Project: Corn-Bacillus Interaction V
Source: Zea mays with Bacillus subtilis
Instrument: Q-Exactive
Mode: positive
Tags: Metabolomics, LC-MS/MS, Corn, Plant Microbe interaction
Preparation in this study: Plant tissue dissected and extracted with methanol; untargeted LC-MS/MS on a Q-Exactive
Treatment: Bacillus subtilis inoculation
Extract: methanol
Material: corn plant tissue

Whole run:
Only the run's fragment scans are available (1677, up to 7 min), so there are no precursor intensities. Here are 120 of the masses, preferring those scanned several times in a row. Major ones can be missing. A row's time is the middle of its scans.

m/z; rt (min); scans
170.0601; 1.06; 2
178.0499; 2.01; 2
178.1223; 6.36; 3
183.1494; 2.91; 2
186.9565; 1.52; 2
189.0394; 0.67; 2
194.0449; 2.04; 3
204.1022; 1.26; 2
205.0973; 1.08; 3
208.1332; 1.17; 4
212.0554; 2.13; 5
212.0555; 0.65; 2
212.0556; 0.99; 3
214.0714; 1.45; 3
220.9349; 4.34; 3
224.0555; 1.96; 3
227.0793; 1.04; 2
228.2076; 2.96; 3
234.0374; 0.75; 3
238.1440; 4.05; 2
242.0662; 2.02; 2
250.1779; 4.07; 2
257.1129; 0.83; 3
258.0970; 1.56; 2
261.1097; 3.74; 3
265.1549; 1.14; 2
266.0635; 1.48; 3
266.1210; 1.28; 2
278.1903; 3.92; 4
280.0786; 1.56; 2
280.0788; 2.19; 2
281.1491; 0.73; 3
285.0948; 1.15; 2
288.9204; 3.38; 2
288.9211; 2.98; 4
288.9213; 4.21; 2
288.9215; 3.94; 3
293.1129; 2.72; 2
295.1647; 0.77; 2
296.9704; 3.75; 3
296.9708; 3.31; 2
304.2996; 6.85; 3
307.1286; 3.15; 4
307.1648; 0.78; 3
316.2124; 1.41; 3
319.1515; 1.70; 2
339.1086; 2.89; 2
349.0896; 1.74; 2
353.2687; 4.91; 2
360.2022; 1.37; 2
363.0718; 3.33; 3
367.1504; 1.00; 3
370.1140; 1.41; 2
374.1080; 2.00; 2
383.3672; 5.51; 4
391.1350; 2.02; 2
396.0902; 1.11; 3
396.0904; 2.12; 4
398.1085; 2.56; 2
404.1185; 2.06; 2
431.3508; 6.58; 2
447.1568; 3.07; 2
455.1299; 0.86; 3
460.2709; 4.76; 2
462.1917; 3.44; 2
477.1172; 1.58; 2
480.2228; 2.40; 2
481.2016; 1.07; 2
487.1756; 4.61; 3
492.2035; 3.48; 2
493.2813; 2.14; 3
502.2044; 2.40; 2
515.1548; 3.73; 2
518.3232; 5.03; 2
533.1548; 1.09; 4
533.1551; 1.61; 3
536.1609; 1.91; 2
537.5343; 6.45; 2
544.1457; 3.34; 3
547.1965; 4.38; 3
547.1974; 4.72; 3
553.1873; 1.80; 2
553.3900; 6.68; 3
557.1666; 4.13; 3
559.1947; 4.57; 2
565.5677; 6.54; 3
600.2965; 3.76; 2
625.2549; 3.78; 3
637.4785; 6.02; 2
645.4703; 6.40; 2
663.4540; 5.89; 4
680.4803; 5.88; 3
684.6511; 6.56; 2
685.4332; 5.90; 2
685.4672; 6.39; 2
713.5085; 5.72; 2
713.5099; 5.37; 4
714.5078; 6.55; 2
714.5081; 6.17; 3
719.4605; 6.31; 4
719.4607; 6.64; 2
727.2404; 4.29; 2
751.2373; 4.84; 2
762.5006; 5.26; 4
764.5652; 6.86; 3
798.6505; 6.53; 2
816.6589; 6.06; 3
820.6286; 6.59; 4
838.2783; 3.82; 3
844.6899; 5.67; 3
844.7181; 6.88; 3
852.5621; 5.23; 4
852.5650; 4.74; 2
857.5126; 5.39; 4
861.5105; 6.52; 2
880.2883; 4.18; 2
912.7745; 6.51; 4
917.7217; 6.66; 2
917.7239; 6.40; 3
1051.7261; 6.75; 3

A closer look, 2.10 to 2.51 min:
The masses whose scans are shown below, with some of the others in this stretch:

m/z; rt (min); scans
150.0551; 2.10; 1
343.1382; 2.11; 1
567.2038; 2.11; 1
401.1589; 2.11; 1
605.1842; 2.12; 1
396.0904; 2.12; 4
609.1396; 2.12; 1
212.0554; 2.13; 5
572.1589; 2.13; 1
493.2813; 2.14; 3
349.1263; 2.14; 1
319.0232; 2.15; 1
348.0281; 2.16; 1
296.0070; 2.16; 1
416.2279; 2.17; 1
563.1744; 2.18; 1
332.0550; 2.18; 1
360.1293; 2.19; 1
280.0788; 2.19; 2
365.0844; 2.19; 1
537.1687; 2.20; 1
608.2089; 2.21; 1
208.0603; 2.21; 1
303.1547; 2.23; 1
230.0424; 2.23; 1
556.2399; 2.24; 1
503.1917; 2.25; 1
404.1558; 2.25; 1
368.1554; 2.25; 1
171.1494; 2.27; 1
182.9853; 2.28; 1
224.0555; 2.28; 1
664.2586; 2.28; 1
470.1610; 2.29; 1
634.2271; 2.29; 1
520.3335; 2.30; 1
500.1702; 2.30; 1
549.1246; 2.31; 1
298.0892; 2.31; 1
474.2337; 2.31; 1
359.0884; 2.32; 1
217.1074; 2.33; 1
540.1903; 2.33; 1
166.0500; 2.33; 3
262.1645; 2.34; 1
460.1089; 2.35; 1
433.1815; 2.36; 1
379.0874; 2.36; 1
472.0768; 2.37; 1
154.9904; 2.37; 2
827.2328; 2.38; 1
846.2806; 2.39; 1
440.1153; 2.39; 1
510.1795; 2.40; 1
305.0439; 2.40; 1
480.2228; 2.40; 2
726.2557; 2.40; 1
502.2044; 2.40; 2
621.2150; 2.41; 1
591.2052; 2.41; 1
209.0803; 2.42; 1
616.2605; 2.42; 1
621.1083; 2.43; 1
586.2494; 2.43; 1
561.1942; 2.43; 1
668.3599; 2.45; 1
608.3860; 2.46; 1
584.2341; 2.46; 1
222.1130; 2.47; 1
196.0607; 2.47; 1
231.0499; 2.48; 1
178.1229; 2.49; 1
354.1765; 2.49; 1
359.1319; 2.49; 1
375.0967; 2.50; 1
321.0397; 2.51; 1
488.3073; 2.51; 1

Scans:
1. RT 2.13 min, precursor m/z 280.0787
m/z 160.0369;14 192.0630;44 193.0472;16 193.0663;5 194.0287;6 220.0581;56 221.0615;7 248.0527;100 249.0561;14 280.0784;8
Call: Precursor loses CH4O to 248.0527, C2H4O2 to 220.0581. Ranked ion formulas (unconfirmed): C9H18N3O3S2+, score 0.16.

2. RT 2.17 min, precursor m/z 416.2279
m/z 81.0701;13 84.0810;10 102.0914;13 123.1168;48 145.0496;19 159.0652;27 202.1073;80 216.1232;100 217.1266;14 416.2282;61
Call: Likely formula C20H33NO8 ([M+H]+, ion C20H34NO8+).
Peak formulas, by exact mass: m/z 416.2282 C20H34NO8+ (precursor); m/z 216.1232 C10H18NO4+; m/z 202.1073 C9H16NO4+; m/z 159.0652 C7H11O4+; m/z 145.0496 C6H9O4+; m/z 123.1168 C9H15+; m/z 102.0914 C5H12NO+; m/z 84.0810 C5H10N+; m/z 81.0701 C6H9+

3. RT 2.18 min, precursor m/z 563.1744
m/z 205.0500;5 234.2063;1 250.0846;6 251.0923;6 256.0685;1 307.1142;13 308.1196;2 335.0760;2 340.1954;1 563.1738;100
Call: Best ion formula, uncertain: C25H32NaO13+.
Peak formulas, by exact mass: m/z 563.1738 C25H32NaO13+ (precursor); m/z 335.0760 C16H15O8+; m/z 307.1142 C14H20NaO6+; m/z 251.0923 C13H15O5+; m/z 250.0846 C13H14O5+•; m/z 205.0500 C11H9O4+

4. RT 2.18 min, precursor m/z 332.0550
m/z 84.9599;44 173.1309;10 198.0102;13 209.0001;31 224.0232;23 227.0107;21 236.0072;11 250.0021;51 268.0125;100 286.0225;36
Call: Likely metal adduct ion.

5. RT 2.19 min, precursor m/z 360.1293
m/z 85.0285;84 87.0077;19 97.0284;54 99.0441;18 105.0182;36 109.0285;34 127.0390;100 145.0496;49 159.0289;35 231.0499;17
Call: [M+NH4]+ of C15H18O9; probably O=C(O)CC(=O)OCC1OC(Oc2ccccc2)C(O)C(O)C1O or a near isomer.
Peak formulas, by exact mass: m/z 231.0499 C9H11O7+; m/z 159.0289 C6H7O5+; m/z 145.0496 C6H9O4+; m/z 127.0390 C6H7O3+; m/z 109.0285 C6H5O2+; m/z 105.0182 C3H5O4+; m/z 99.0441 C5H7O2+; m/z 97.0284 C5H5O2+; m/z 87.0077 C3H3O3+; m/z 85.0285 C4H5O2+

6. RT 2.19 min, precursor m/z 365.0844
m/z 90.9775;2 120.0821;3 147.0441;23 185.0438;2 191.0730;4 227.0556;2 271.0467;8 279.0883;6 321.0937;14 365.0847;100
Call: Appears at about the same time as scan 5, and the two masses fit one molecule, C15H18O9, as [M+NH4]+ there and [M+Na]+ here. Without that clue: Precursor loses CO2 to 321.0937.

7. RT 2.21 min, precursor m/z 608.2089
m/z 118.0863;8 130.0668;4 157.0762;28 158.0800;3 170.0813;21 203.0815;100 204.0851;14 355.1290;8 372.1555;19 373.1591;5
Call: Fragments with one fitting formula: 157.0762 C10H9N2+, 118.0863 C5H12NO2+.

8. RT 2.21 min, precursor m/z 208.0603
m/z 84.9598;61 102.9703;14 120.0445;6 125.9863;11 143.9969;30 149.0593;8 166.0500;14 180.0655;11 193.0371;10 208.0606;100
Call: Best ion formula, uncertain: C10H10NO4+. May be an in-source fragment.

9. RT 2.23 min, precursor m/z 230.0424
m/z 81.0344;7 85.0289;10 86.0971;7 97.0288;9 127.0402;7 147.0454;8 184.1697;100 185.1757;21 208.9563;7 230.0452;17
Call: Best ion formula, uncertain: C10H9NNaO4+. Another ion of the same compound would help confirm this. Much of the strong signal is not assigned to this ion.

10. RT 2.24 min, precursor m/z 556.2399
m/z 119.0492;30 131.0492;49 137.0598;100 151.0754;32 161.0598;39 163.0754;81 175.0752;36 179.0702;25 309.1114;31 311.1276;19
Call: Tentatively COc1cc(C(OC2OC(CO)C(O)C(O)C2O)C(CO)Oc2ccc(C=CCO)cc2OC)ccc1O or a related isomer (C26H34O12, [M+NH4]+).
Peak formulas, by exact mass: m/z 179.0702 C10H11O3+; m/z 175.0752 C11H11O2+; m/z 163.0754 C10H11O2+; m/z 161.0598 C10H9O2+; m/z 151.0754 C9H11O2+; m/z 137.0598 C8H9O2+; m/z 131.0492 C9H7O+; m/z 119.0492 C8H7O+

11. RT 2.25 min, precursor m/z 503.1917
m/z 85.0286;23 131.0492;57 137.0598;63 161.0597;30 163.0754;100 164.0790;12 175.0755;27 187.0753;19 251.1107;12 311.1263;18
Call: Appears at about the same time as scan 10, and the two masses fit one molecule, C26H34O12, as [M+NH4]+ there and [M+H-2H2O]+ here. The ion is then C26H31O10+.
Peak formulas, by exact mass: m/z 311.1263 C19H19O4+; m/z 187.0753 C12H11O2+; m/z 175.0755 C11H11O2+; m/z 163.0754 C10H11O2+; m/z 161.0597 C10H9O2+; m/z 137.0598 C8H9O2+; m/z 131.0492 C9H7O+; m/z 85.0286 C4H5O2+

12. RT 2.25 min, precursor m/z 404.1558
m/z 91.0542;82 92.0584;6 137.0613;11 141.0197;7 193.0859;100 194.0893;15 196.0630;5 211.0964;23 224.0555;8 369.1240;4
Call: Likely formula C17H22O10 ([M+NH4]+, ion C17H26NO10+). Likely class: Organooxygen compounds.
Peak formulas, by exact mass: m/z 224.0555 C10H10NO5+; m/z 211.0964 C11H15O4+; m/z 193.0859 C11H13O3+; m/z 91.0542 C7H7+
Candidates for C17H22O10 [M+NH4]+, with the chance of each: O=C(Cc1ccccc1)OCC(CO)OC1OC(C(=O)O)C(O)C(O)C1O (in silico), p=0.07; O=C(Cc1ccccc1)OCC(O)COC1OC(C(=O)O)C(O)C(O)C1O (in silico), p=0.04; other, p=0.89

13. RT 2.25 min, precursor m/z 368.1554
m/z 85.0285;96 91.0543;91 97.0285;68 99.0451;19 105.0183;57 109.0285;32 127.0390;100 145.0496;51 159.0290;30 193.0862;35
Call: Likely formula C14H22O10 ([M+NH4]+, ion C14H26NO10+).
Peak formulas, by exact mass: m/z 193.0862 C11H13O3+; m/z 159.0290 C6H7O5+; m/z 145.0496 C6H9O4+; m/z 127.0390 C6H7O3+; m/z 109.0285 C6H5O2+; m/z 105.0183 C3H5O4+; m/z 99.0451 C5H7O2+; m/z 97.0285 C5H5O2+; m/z 91.0543 C7H7+; m/z 85.0285 C4H5O2+

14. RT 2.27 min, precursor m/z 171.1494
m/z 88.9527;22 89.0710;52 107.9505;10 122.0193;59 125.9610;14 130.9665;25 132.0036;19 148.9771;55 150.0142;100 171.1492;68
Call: Best ion formula, uncertain: C9H19N2O+. Another ion of the same compound would help confirm this. Much of the strong signal is not assigned to this ion.

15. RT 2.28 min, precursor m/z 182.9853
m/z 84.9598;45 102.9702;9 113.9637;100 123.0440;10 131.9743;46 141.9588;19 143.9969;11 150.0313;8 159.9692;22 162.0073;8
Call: Likely inorganic or metal-containing ion.

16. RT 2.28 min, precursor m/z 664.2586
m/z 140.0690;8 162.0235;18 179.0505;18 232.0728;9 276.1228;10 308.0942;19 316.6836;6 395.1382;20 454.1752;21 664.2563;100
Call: Composition C30H43NNaO14+; not identified further. Another ion of the same compound would help confirm this.
Peak formulas, by exact mass: m/z 664.2563 C30H43NNaO14+ (precursor); m/z 395.1382 C12H27O14+; m/z 308.0942 C9H19NNaO9+; m/z 276.1228 C15H18NO4+; m/z 232.0728 C14H11NNaO+; m/z 140.0690 C5H11NNaO2+

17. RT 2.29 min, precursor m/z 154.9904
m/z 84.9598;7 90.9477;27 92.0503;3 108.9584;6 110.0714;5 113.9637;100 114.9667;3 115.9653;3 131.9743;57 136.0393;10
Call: Likely inorganic or metal-containing ion.

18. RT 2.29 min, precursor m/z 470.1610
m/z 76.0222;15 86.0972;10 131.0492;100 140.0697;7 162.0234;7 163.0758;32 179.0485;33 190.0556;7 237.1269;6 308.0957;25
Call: Likely formula C20H27N3O8S ([M+H]+, ion C20H28N3O8S+). Likely class: Carboxylic acids and derivatives.
Peak formulas, by exact mass: m/z 308.0957 C15H18NO4S+; m/z 163.0758 C10H11O2+; m/z 140.0697 C7H10NO2+; m/z 131.0492 C9H7O+; m/z 86.0972 C5H12N+; m/z 76.0222 C2H6NS+
Candidates for C20H27N3O8S [M+H]+, with the chance of each: COc1cc(C=CCSCC(NC(=O)CCC(N)C(=O)O)C(=O)NCC(=O)O)ccc1O, p=0.23; COc1cc(C=CCNC(CCC(=O)NC(CS)C(=O)NCC(=O)O)C(=O)O)ccc1O (in silico), p=0.05; other, p=0.72

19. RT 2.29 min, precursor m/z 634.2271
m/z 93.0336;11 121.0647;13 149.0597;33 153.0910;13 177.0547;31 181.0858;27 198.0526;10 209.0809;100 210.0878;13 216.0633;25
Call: Fragments with one fitting formula: 93.0336 C6H5O+.

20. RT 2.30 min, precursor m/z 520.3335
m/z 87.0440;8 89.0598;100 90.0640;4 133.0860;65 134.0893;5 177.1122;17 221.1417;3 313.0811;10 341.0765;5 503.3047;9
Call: Putatively undecaethylene glycol (C22H46O12, [M+NH4]+): OCCOCCOCCOCCOCCOCCOCCOCCOCCOCCOCCO. Compound class: Organic oxygen compounds > Organooxygen compounds.
Peak formulas, by exact mass: m/z 503.3047 C22H47O12+ (loss of NH3); m/z 177.1122 C8H17O4+; m/z 133.0860 C6H13O3+; m/z 89.0598 C4H9O2+; m/z 87.0440 C4H7O2+

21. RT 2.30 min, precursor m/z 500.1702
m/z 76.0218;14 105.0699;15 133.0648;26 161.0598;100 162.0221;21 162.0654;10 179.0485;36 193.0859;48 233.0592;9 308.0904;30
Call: Likely formula C21H29N3O9S ([M+H]+, ion C21H30N3O9S+).
Peak formulas, by exact mass: m/z 193.0859 C11H13O3+; m/z 162.0221 C5H8NO3S+; m/z 161.0598 C10H9O2+; m/z 133.0648 C9H9O+; m/z 105.0699 C8H9+; m/z 76.0218 C2H6NS+
Candidates for C21H29N3O9S [M+H]+, with the chance of each: S-sinapylglutathione, COc1cc(C=CCSCC(NC(=O)CCC(N)C(=O)O)C(=O)NCC(=O)O)cc(OC)c1O, p=0.43; sinapyl-glutathione, COc1cc(C=CCNC(CCC(=O)NC(CS)C(=O)NCC(=O)O)C(=O)O)cc(OC)c1O, p=0.06; other, p=0.51

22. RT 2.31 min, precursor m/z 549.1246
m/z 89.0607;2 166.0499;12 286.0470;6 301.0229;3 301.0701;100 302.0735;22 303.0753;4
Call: Tentatively Luteolin 4'-methyl ether 7-(6''-malonylglucoside), COc1ccc(-c2cc(=O)c3c(O)cc(OC4OC(COC(=O)CC(=O)O)C(O)C(O)C4O)cc3o2)cc1O or a related isomer (C25H24O14, [M+H]+).
Peak formulas, by exact mass: m/z 301.0701 C16H13O6+
Candidates, with the chance of each: Luteolin 4'-methyl ether 7-(6''-malonylglucoside), COc1ccc(-c2cc(=O)c3c(O)cc(OC4OC(COC(=O)CC(=O)O)C(O)C(O)C4O)cc3o2)cc1O as [M+H]+, p=0.17; Chrysoeriol 7-O-(6''-malonyl-glucoside), COc1cc(-c2cc(=O)c3c(O)cc(OC4OC(COC(=O)CC(=O)O)C(O)C(O)C4O)cc3o2)ccc1O as [M+H]+, p=0.06; Peonidin 3-(6''-malonyl-glucoside), COc1cc(-c2[o+]c3cc(O)cc(O)c3cc2OC2OC(COC(=O)CC(=O)O)C(O)C(O)C2O)ccc1O as [M]+, p=0.05; other, p=0.72

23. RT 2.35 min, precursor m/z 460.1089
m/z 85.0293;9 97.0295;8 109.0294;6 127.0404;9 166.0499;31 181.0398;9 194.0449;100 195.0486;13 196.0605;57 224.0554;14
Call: Composition C18H22NO13+; not identified further.
Peak formulas, by exact mass: m/z 224.0554 C10H10NO5+; m/z 196.0605 C9H10NO4+; m/z 194.0449 C9H8NO4+; m/z 166.0499 C8H8NO3+; m/z 109.0294 C6H5O2+; m/z 85.0293 C4H5O2+

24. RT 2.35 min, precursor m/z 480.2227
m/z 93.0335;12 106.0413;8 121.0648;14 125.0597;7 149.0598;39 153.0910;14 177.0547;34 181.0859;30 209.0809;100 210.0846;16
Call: Likely formula C24H30O9 ([M+NH4]+, ion C24H34NO9+).
Peak formulas, by exact mass: m/z 209.0809 C11H13O4+; m/z 181.0859 C10H13O3+; m/z 177.0547 C10H9O3+; m/z 153.0910 C9H13O2+; m/z 149.0598 C9H9O2+; m/z 125.0597 C7H9O2+; m/z 121.0648 C8H9O+; m/z 93.0335 C6H5O+

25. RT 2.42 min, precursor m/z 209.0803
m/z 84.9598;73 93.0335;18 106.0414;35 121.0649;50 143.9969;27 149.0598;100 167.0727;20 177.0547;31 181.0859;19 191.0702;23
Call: Composition C11H13O4+; not identified further.
Peak formulas, by exact mass: m/z 191.0702 C11H11O3+ (loss of H2O); m/z 181.0859 C10H13O3+ (loss of CO); m/z 177.0547 C10H9O3+ (loss of CH4O); m/z 149.0598 C9H9O2+ (loss of C2H4O2); m/z 121.0649 C8H9O+ (loss of C3H4O3); m/z 106.0414 C7H6O+•; m/z 93.0335 C6H5O+

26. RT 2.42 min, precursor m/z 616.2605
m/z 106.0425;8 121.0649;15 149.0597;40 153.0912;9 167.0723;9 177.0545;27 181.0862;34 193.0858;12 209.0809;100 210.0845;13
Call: Tentatively COc1cc(C(O)C(COC2OC(CO)C(O)C(O)C2O)Oc2c(OC)cc(C=CCO)cc2OC)cc(OC)c1O or a related isomer (C28H38O14, [M+NH4]+).
Peak formulas, by exact mass: m/z 209.0809 C11H13O4+; m/z 193.0858 C11H13O3+; m/z 181.0862 C10H13O3+; m/z 177.0545 C10H9O3+; m/z 153.0912 C9H13O2+; m/z 149.0597 C9H9O2+; m/z 121.0649 C8H9O+
Candidates for C28H38O14 [M+NH4]+, with the chance of each: COc1cc(C(O)C(COC2OC(CO)C(O)C(O)C2O)Oc2c(OC)cc(C=CCO)cc2OC)cc(OC)c1O, p=0.07; COc1cc(C=CCO)cc(OC)c1OC(CO)C(O)c1cc(OC)c(OC2OC(CO)C(O)C(O)C2O)c(OC)c1, p=0.04; COc1cc(C(O)C(COC2C(O)OC(CO)C(O)C2O)Oc2c(OC)cc(C=CCO)cc2OC)cc(OC)c1O, p=0.03; other, p=0.86

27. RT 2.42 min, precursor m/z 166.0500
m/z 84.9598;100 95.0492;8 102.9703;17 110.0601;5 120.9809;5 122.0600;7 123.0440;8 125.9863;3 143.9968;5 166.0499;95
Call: Composition C8H8NO3+; not identified further. May be an in-source fragment. Much of the strong signal is not assigned to this ion.

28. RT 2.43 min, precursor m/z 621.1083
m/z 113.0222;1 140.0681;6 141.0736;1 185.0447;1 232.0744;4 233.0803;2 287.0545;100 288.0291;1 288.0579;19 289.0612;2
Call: Likely formula C27H25O17 ([M]+, ion C27H25O17+). Likely class: Flavonoids.
Peak formulas, by exact mass: m/z 287.0545 C15H11O6+
Candidates for C27H25O17 [M]+, with the chance of each: Cyanidin 3-(3'',6''-dimalonylglucoside), O=C(O)CC(=O)OCC1OC(Oc2cc3c(O)cc(O)cc3[o+]c2-c2ccc(O)c(O)c2)C(O)C(OC(=O)CC(=O)O)C1O, p=0.09; O=C(O)CC(=O)OC1OC(CO)C(Oc2cc3c(O)cc(O)cc3[o+]c2-c2ccc(O)c(O)c2)C(O)C1OC(=O)CC(=O)O, p=0.07; other, p=0.84

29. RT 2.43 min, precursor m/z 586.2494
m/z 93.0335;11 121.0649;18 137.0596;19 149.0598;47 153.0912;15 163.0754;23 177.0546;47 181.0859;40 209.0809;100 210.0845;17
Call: Tentatively Citrusin B, COc1cc(C(O)C(CO)Oc2c(OC)cc(C=CCO)cc2OC)ccc1OC1OC(CO)C(O)C(O)C1O or a related isomer (C27H36O13, [M+NH4]+).
Peak formulas, by exact mass: m/z 209.0809 C11H13O4+; m/z 181.0859 C10H13O3+; m/z 177.0546 C10H9O3+; m/z 163.0754 C10H11O2+; m/z 153.0912 C9H13O2+; m/z 149.0598 C9H9O2+; m/z 137.0596 C8H9O2+; m/z 121.0649 C8H9O+; m/z 93.0335 C6H5O+
Candidates for C27H36O13 [M+NH4]+, with the chance of each: Citrusin B, COc1cc(C(O)C(CO)Oc2c(OC)cc(C=CCO)cc2OC)ccc1OC1OC(CO)C(O)C(O)C1O, p=0.29; Guaiacylglycerol beta-sinapyl ether 7-O-glucoside, COc1cc(C(OC2OC(CO)C(O)C(O)C2O)C(CO)Oc2c(OC)cc(C=CCO)cc2OC)ccc1O, p=0.11; COc1cc(C(O)C(CO)Oc2c(OC)cc(C=CCOC3OC(CO)C(O)C(O)C3O)cc2OC)ccc1O, p=0.03; other, p=0.57

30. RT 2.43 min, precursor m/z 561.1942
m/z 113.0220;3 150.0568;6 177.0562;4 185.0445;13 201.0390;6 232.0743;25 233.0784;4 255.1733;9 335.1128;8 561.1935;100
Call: Best ion formula, uncertain: C26H34NaO12+.
Peak formulas, by exact mass: m/z 561.1935 C26H34NaO12+ (precursor); m/z 335.1128 C17H19O7+; m/z 232.0743 C13H12O4+•; m/z 201.0390 C8H9O6+; m/z 185.0445 C8H9O5+

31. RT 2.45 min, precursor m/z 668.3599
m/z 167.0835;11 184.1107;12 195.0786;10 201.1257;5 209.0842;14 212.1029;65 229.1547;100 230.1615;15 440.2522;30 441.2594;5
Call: Likely formula C30H49N7O10 ([M+H]+, ion C30H50N7O10+). Likely class: Peptidomimetics.
Peak formulas, by exact mass: m/z 230.1615 C9H20N5O2+; m/z 229.1547 C11H21N2O3+; m/z 212.1029 C9H14N3O3+; m/z 209.0842 C14H11NO+•

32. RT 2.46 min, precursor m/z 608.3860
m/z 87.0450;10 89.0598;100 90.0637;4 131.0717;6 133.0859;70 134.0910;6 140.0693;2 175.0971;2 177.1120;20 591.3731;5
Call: Level 3: C26H54O14 | [M+NH4]+ | HO-PEG13-OH or isomer | OCCOCCOCCOCCOCCOCCOCCOCCOCCOCCOCCOCCOCCO.
Peak formulas, by exact mass: m/z 177.1120 C8H17O4+; m/z 133.0859 C6H13O3+; m/z 89.0598 C4H9O2+; m/z 87.0450 C4H7O2+

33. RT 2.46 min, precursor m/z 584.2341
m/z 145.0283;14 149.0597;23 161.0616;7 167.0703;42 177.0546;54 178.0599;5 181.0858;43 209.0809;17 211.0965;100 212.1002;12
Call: Best ion formula, uncertain: C27H38NO13+. Another ion of the same compound would help confirm this.
Peak formulas, by exact mass: m/z 211.0965 C11H15O4+; m/z 209.0809 C11H13O4+; m/z 181.0858 C10H13O3+; m/z 177.0546 C10H9O3+; m/z 167.0703 C9H11O3+; m/z 149.0597 C9H9O2+; m/z 145.0283 C9H5O2+

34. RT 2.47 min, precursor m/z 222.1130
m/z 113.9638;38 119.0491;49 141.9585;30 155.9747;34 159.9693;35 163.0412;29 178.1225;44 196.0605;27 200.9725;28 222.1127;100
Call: Best ion formula, uncertain: C12H16NO3+. Much of the strong signal is not assigned to this ion.

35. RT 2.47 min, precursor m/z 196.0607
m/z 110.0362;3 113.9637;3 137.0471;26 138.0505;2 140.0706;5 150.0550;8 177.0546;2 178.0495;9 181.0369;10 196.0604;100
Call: Composition C9H10NO4+; not identified further.
Peak formulas, by exact mass: m/z 196.0604 C9H10NO4+ (precursor); m/z 181.0369 C8H7NO4+•; m/z 178.0495 C9H8NO3+ (loss of H2O); m/z 150.0550 C8H8NO2+ (loss of CH2O2); m/z 140.0706 C7H10NO2+ (loss of C2O2); m/z 137.0471 C7H7NO2+•; m/z 110.0362 C6H6O2+•

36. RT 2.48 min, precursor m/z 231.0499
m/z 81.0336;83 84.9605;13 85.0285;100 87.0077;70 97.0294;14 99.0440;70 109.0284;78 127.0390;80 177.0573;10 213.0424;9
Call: Composition C9H11O7+; not identified further.
Peak formulas, by exact mass: m/z 127.0390 C6H7O3+; m/z 109.0284 C6H5O2+; m/z 99.0440 C5H7O2+; m/z 97.0294 C5H5O2+; m/z 87.0077 C3H3O3+; m/z 85.0285 C4H5O2+; m/z 81.0336 C5H5O+

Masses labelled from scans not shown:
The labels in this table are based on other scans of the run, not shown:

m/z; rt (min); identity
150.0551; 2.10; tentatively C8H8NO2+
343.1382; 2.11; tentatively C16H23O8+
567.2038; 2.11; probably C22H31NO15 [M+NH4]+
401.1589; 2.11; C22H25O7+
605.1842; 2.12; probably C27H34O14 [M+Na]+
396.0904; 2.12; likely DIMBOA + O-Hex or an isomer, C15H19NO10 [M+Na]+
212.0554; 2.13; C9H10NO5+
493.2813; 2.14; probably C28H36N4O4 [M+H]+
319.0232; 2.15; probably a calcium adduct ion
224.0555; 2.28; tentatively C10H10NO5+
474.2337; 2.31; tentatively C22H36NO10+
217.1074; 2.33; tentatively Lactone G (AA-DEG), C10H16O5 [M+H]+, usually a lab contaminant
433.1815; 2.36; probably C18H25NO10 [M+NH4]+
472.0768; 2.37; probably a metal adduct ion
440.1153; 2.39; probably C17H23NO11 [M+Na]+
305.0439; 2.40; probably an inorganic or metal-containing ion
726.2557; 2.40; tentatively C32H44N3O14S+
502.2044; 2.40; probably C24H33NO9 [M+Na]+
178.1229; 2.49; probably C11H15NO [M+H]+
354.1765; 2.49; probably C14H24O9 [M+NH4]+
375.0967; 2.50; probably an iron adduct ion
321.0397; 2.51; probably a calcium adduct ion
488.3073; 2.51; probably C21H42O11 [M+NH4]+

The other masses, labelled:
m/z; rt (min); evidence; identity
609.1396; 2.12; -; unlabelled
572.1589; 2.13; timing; probably [M+Na]+ of the molecule that gives 567.2038 (C22H31NO15)
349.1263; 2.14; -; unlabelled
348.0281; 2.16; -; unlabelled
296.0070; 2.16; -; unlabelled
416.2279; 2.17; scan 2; probably C20H33NO8 [M+H]+
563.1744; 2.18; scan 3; tentatively C25H32NaO13+
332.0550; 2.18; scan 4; probably a metal adduct ion
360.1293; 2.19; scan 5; likely O=C(O)CC(=O)OCC1OC(Oc2ccccc2)C(O)C(O)C1O or an isomer, C15H18O9 [M+NH4]+
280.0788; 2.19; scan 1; unlabelled
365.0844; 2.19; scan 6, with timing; probably [M+Na]+ of the molecule that gives 360.1293 (likely O=C(O)CC(=O)OCC1OC(Oc2ccccc2)C(O)C(O)C1O or an isomer)
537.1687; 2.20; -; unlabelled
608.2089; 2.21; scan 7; unlabelled
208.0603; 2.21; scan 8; tentatively C10H10NO4+
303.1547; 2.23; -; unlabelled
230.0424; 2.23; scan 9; tentatively C10H9NNaO4+ (the spectrum may be mixed)
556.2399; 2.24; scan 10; tentatively COc1cc(C(OC2OC(CO)C(O)C(O)C2O)C(CO)Oc2ccc(C=CCO)cc2OC)ccc1O or an isomer, C26H34O12 [M+NH4]+
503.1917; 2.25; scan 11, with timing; probably [M+H-2H2O]+ of the molecule that gives 556.2399 (C26H34O12)
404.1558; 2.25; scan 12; probably C17H22O10 [M+NH4]+
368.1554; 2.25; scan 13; probably C14H22O10 [M+NH4]+
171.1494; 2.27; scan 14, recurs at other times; tentatively C9H19N2O+ (the spectrum may be mixed) (perhaps background, or a peak's tail)
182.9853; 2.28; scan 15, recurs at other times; probably an inorganic or metal-containing ion (perhaps background, or a peak's tail)
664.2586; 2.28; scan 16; probably C30H43NNaO14+
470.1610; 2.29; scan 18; probably C20H27N3O8S [M+H]+
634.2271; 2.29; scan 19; unlabelled
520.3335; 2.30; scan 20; putatively undecaethylene glycol, C22H46O12 [M+NH4]+, usually a lab contaminant
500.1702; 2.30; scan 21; probably C21H29N3O9S [M+H]+
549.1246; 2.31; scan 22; tentatively Luteolin 4'-methyl ether 7-(6''-malonylglucoside) or an isomer, C25H24O14 [M+H]+
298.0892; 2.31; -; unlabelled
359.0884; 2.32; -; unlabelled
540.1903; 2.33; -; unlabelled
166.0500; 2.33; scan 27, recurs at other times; probably C8H8NO3+ (the spectrum may be mixed) (perhaps background, or a peak's tail)
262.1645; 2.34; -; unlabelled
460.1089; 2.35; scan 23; C18H22NO13+
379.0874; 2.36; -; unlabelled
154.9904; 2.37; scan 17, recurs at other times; probably an inorganic or metal-containing ion (perhaps background, or a peak's tail)
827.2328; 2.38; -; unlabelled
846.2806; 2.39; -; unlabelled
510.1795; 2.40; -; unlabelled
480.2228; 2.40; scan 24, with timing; probably [M+H]+ of the molecule that gives 502.2044 (C24H33NO9)
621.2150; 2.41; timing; probably [M+Na]+ of the molecule that gives 616.2605 (C28H38O14)
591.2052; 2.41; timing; probably [M+Na]+ of the molecule that gives 586.2494 (tentatively Citrusin B or an isomer)
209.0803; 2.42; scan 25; C11H13O4+
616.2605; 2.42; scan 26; tentatively COc1cc(C(O)C(COC2OC(CO)C(O)C(O)C2O)Oc2c(OC)cc(C=CCO)cc2OC)cc(OC)c1O or an isomer, C28H38O14 [M+NH4]+
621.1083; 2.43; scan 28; probably C27H25O17 [M]+
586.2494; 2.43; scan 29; tentatively Citrusin B or an isomer, C27H36O13 [M+NH4]+
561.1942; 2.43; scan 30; tentatively C26H34NaO12+
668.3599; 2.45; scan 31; probably C30H49N7O10 [M+H]+
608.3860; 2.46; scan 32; tentatively HO-PEG13-OH or an isomer, C26H54O14 [M+NH4]+, usually a lab contaminant
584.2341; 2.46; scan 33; tentatively C27H38NO13+
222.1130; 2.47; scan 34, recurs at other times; tentatively C12H16NO3+ (the spectrum may be mixed) (perhaps background, or a peak's tail)
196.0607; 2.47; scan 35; C9H10NO4+
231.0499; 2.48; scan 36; C9H11O7+
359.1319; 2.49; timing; probably [M+Na]+ of the molecule that gives 354.1765 (C14H24O9)

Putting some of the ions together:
- At 2.11 min, 2 masses probably come from one molecule, C22H31NO15: 567.2038 [M+NH4]+ and 572.1589 [M+Na]+.
- At 2.19 min, 2 masses probably come from one molecule, likely O=C(O)CC(=O)OCC1OC(Oc2ccccc2)C(O)C(O)C1O or an isomer (C15H18O9): 360.1293 [M+NH4]+ and 365.0844 [M+Na]+.
- At 2.24 min, 2 masses probably come from one molecule, tentatively COc1cc(C(OC2OC(CO)C(O)C(O)C2O)C(CO)Oc2ccc(C=CCO)cc2OC)ccc1O or an isomer (C26H34O12): 556.2399 [M+NH4]+ and 503.1917 [M+H-2H2O]+.
- At 2.40 min, 2 masses probably come from one molecule, C24H33NO9: 502.2044 [M+Na]+ and 480.2228 [M+H]+.
- At 2.42 min, 2 masses probably come from one molecule, tentatively COc1cc(C(O)C(COC2OC(CO)C(O)C(O)C2O)Oc2c(OC)cc(C=CCO)cc2OC)cc(OC)c1O or an isomer (C28H38O14): 616.2605 [M+NH4]+ and 621.2150 [M+Na]+.
- At 2.43 min, 2 masses probably come from one molecule, tentatively Citrusin B or an isomer (C27H36O13): 586.2494 [M+NH4]+ and 591.2052 [M+Na]+.
- At 2.49 min, 2 masses probably come from one molecule, C14H24O9: 354.1765 [M+NH4]+ and 359.1319 [M+Na]+.